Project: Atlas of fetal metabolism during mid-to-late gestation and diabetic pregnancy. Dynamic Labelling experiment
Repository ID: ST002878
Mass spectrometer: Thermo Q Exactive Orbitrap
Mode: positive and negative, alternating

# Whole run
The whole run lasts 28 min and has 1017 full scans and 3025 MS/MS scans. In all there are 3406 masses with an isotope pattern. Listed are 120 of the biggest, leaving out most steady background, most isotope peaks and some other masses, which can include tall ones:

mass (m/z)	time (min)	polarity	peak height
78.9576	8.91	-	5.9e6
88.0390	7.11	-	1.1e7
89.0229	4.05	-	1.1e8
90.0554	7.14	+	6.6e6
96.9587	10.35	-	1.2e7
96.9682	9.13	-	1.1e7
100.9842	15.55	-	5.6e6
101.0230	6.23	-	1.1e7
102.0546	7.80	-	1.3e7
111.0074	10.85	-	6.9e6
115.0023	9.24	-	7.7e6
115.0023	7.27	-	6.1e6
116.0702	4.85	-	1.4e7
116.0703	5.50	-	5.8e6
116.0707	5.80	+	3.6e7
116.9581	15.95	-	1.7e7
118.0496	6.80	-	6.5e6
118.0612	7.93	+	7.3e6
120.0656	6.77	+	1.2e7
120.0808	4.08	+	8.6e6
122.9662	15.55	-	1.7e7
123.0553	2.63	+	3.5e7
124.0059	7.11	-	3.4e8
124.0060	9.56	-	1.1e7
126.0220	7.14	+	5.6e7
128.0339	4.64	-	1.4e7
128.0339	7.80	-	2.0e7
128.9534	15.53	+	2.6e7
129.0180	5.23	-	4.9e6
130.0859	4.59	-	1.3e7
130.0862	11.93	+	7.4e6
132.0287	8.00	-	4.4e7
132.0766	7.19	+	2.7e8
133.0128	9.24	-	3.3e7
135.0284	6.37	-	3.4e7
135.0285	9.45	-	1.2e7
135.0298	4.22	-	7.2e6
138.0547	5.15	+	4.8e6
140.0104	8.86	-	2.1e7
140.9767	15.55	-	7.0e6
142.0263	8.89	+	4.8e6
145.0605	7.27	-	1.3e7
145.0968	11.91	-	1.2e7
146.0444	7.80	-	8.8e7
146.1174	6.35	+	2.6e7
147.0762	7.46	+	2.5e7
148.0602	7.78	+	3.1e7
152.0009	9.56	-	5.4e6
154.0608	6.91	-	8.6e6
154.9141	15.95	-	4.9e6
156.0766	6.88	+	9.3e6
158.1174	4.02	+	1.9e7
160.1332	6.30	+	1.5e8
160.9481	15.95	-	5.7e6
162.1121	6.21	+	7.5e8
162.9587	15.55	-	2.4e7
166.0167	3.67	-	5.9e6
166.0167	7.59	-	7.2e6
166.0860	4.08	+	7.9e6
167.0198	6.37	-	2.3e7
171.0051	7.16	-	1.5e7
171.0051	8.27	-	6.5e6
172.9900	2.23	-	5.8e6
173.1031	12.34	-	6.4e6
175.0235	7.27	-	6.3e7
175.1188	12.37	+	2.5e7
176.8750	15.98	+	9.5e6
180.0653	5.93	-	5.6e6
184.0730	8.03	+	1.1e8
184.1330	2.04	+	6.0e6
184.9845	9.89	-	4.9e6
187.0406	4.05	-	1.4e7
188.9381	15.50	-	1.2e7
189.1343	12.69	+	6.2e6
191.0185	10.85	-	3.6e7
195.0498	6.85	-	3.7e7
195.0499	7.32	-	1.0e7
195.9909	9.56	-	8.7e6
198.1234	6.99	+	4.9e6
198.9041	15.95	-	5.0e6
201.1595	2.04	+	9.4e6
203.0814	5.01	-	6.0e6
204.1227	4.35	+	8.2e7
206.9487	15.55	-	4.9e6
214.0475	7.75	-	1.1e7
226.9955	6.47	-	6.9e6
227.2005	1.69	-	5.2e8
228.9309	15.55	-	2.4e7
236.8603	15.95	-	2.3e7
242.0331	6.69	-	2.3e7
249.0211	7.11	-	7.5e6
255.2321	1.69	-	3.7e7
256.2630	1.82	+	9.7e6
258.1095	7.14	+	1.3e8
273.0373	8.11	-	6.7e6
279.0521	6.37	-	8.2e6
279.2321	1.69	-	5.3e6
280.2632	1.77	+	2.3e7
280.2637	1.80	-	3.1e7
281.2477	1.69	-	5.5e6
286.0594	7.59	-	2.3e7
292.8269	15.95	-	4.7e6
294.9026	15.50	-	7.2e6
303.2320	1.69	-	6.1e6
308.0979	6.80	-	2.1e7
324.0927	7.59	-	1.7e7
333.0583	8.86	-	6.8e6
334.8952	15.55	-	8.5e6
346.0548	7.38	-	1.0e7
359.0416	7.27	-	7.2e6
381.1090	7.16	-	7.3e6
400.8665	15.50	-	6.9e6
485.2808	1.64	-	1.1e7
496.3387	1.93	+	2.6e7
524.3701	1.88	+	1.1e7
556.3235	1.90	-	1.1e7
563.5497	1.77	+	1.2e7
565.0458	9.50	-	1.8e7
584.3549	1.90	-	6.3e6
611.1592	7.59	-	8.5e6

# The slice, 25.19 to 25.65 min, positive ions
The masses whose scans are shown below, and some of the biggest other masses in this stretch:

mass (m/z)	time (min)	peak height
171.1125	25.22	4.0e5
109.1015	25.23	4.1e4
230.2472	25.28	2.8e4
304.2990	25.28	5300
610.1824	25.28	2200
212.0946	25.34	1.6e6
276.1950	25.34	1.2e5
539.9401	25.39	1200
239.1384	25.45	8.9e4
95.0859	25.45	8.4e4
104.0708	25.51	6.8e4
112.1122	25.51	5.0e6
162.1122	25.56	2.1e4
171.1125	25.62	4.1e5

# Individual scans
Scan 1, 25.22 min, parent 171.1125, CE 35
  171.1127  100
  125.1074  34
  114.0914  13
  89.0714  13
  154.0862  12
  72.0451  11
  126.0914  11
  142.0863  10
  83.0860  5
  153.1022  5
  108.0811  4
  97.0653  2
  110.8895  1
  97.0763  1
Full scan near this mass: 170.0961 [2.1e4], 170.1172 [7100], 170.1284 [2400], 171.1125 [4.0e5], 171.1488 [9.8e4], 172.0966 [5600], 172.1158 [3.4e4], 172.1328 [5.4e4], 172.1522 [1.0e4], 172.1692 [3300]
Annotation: Composition C8H15N2O2+; not identified further.
Fragment ions: 171.1127: C8H15N2O2+ precursor | 154.0862: C8H12NO2+ (loss of NH3) | 153.1022: C8H13N2O+ (loss of H2O) | 142.0863: C7H12NO2+ (loss of CH3N) | 126.0914: C7H12NO+ (loss of CH3NO) | 125.1074: C7H13N2+ (loss of CH2O2) | 114.0914: C6H12NO+ (loss of C2H3NO) | 108.0811: C7H10N+ (loss of CH5NO2) | 97.0653: C6H9O+ (loss of C2H6N2O) | 89.0714: C3H9N2O+ (loss of C5H6O) | 83.0860: C6H11+ (loss of C2H4N2O2) | 72.0451: C3H6NO+ (loss of C5H9NO)

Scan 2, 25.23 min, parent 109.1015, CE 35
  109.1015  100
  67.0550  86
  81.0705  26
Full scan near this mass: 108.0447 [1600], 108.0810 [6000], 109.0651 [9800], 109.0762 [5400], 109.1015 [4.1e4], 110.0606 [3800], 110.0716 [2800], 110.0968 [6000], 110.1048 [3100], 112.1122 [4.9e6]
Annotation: Composition C8H13+; not identified further.
Fragment ions: 109.1015: C8H13+ precursor | 81.0705: C6H9+ (loss of C2H4) | 67.0550: C5H7+ (loss of C3H6)

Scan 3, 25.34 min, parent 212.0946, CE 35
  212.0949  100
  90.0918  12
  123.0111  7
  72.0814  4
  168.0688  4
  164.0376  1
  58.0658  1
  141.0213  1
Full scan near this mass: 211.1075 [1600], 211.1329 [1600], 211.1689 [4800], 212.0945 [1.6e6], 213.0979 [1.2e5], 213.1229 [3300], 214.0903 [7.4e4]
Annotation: Composition C7H18NO4S+; not identified further. Class: Organic sulfonic acids and derivatives.
Fragment ions: 212.0949: C7H18NO4S+ precursor | 168.0688: C5H14NO3S+ (loss of C2H4O) | 164.0376: C5H10NO3S+ | 141.0213: C3H9O4S+ (loss of C4H9N) | 123.0111: C3H7O3S+ (loss of C4H11NO) | 90.0918: C4H12NO+ | 72.0814: C4H10N+ | 58.0658: C3H8N+

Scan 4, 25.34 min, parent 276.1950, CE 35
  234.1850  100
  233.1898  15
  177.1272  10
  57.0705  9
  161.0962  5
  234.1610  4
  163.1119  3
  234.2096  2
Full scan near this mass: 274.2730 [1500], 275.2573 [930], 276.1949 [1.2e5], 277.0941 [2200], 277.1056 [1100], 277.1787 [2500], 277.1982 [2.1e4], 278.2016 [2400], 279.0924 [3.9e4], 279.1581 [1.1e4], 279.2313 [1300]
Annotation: Composition C17H26NO2+; not identified further.
Fragment ions: 234.1850: C15H24NO+ (loss of C2H2O) | 233.1898: C16H25O+ (loss of HNCO) | 177.1272: C12H17O+ (loss of C5H9NO) | 161.0962: C11H13O+ | 57.0705: C4H9+

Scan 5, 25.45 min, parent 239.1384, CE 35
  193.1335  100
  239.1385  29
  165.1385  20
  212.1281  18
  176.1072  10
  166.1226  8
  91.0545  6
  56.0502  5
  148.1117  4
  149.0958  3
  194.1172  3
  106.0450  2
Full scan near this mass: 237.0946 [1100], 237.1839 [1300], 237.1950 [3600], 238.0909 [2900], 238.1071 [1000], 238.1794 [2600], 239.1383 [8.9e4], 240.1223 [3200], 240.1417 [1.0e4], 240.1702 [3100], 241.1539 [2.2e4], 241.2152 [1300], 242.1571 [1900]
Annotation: Composition C12H19N2O3+; not identified further.
Chance of each structure for C12H18N2O3 [M+H]+: O=C(O)C1C2CNCC(C2)C2CCCC(=O)N21 (0.04) | 2-amino-6-(2-formyl-5-methylpyrrol-1-yl)hexanoic acid, Cc1ccc(C=O)n1CCCCC(N)C(=O)O (in silico) (0.04) | O=C(O)C1CC2(CN1)CC1(CCCC1)NC2=O (0.03) | other (0.89)
Fragment ions: 239.1385: C12H19N2O3+ precursor | 212.1281: C11H18NO3+ (loss of HCN) | 193.1335: C11H17N2O+ (loss of CH2O2) | 176.1072: C11H14NO+ (loss of CH5NO2) | 166.1226: C10H16NO+ (loss of C2H3NO2) | 165.1385: C10H17N2+ (loss of C2H2O3) | 148.1117: C10H14N+ (loss of C2H5NO3) | 91.0545: C7H7+ | 56.0502: C3H6N+

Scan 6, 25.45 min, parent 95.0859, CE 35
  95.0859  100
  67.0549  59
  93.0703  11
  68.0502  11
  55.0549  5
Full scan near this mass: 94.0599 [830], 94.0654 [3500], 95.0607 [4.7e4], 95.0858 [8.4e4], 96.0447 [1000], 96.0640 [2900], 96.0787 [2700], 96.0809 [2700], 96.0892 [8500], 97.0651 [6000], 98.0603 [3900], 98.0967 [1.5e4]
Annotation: Composition C7H11+; not identified further. Possibly formed in the source.
Fragment ions: 95.0859: C7H11+ precursor | 67.0549: C5H7+ (loss of C2H4) | 55.0549: C4H7+ (loss of C3H4)

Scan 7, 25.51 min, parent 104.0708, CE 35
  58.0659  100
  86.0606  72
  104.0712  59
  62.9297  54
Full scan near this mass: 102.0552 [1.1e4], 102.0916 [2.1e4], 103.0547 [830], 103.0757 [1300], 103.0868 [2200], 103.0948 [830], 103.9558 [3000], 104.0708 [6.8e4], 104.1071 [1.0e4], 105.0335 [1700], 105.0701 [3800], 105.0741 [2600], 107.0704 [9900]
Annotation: Composition C4H10NO2+; not identified further.
Chance of each structure for C4H9NO2 [M+H]+: 1-amino-1-hydroxybutan-2-one, CCC(=O)C(N)O (0.12) | other (0.88)
Fragment ions: 104.0712: C4H10NO2+ precursor | 86.0606: C4H8NO+ (loss of H2O) | 58.0659: C3H8N+ (loss of CH2O2)

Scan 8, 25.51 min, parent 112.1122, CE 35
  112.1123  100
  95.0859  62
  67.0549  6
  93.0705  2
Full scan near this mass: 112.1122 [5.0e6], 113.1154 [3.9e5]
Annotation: Composition C7H14N+; not identified further.
Fragment ions: 112.1123: C7H14N+ precursor | 95.0859: C7H11+ (loss of NH3) | 67.0549: C5H7+ (loss of C2H7N)

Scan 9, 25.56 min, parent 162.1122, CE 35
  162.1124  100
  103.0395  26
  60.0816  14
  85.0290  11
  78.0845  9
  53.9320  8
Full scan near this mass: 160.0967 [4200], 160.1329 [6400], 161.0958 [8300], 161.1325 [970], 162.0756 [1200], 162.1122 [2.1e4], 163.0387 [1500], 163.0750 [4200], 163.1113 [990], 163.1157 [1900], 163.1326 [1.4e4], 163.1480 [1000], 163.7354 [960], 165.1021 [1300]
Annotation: Composition C7H16NO3+; not identified further.
Fragment ions: 162.1124: C7H16NO3+ precursor | 103.0395: C4H7O3+ (loss of C3H9N) | 85.0290: C4H5O2+ | 60.0816: C3H10N+

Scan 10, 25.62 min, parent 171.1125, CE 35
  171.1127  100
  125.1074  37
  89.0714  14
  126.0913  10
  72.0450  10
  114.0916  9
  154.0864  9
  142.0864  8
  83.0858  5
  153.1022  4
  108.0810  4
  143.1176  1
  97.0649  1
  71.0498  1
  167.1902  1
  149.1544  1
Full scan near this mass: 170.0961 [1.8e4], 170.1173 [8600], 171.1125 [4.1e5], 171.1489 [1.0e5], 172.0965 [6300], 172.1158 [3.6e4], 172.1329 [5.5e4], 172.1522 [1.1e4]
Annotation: Composition C8H15N2O2+; not identified further.
Fragment ions: 171.1127: C8H15N2O2+ precursor | 154.0864: C8H12NO2+ (loss of NH3) | 153.1022: C8H13N2O+ (loss of H2O) | 142.0864: C7H12NO2+ (loss of CH3N) | 126.0913: C7H12NO+ (loss of CH3NO) | 125.1074: C7H13N2+ (loss of CH2O2) | 114.0916: C6H12NO+ (loss of C2H3NO) | 108.0810: C7H10N+ (loss of CH5NO2) | 89.0714: C3H9N2O+ (loss of C5H6O) | 83.0858: C6H11+ (loss of C2H4N2O2) | 72.0450: C3H6NO+ (loss of C5H9NO)

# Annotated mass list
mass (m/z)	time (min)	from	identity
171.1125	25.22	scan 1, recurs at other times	C8H15N2O2+ (perhaps background, or a peak's tail)
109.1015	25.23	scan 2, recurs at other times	C8H13+ (perhaps background, or a peak's tail)
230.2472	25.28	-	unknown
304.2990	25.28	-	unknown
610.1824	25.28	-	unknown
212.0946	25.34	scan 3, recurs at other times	C7H18NO4S+ (perhaps background, or a peak's tail)
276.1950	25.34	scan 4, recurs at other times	C17H26NO2+ (perhaps background, or a peak's tail)
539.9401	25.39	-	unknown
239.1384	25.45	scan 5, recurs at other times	C12H19N2O3+ (perhaps background, or a peak's tail)
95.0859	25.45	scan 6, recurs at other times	C7H11+ (perhaps background, or a peak's tail)
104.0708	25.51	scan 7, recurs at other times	C4H10NO2+ (perhaps background, or a peak's tail)
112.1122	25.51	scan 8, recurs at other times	C7H14N+ (perhaps background, or a peak's tail)
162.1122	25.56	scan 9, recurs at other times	C7H16NO3+ (perhaps background, or a peak's tail)
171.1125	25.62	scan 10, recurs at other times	C8H15N2O2+ (perhaps background, or a peak's tail)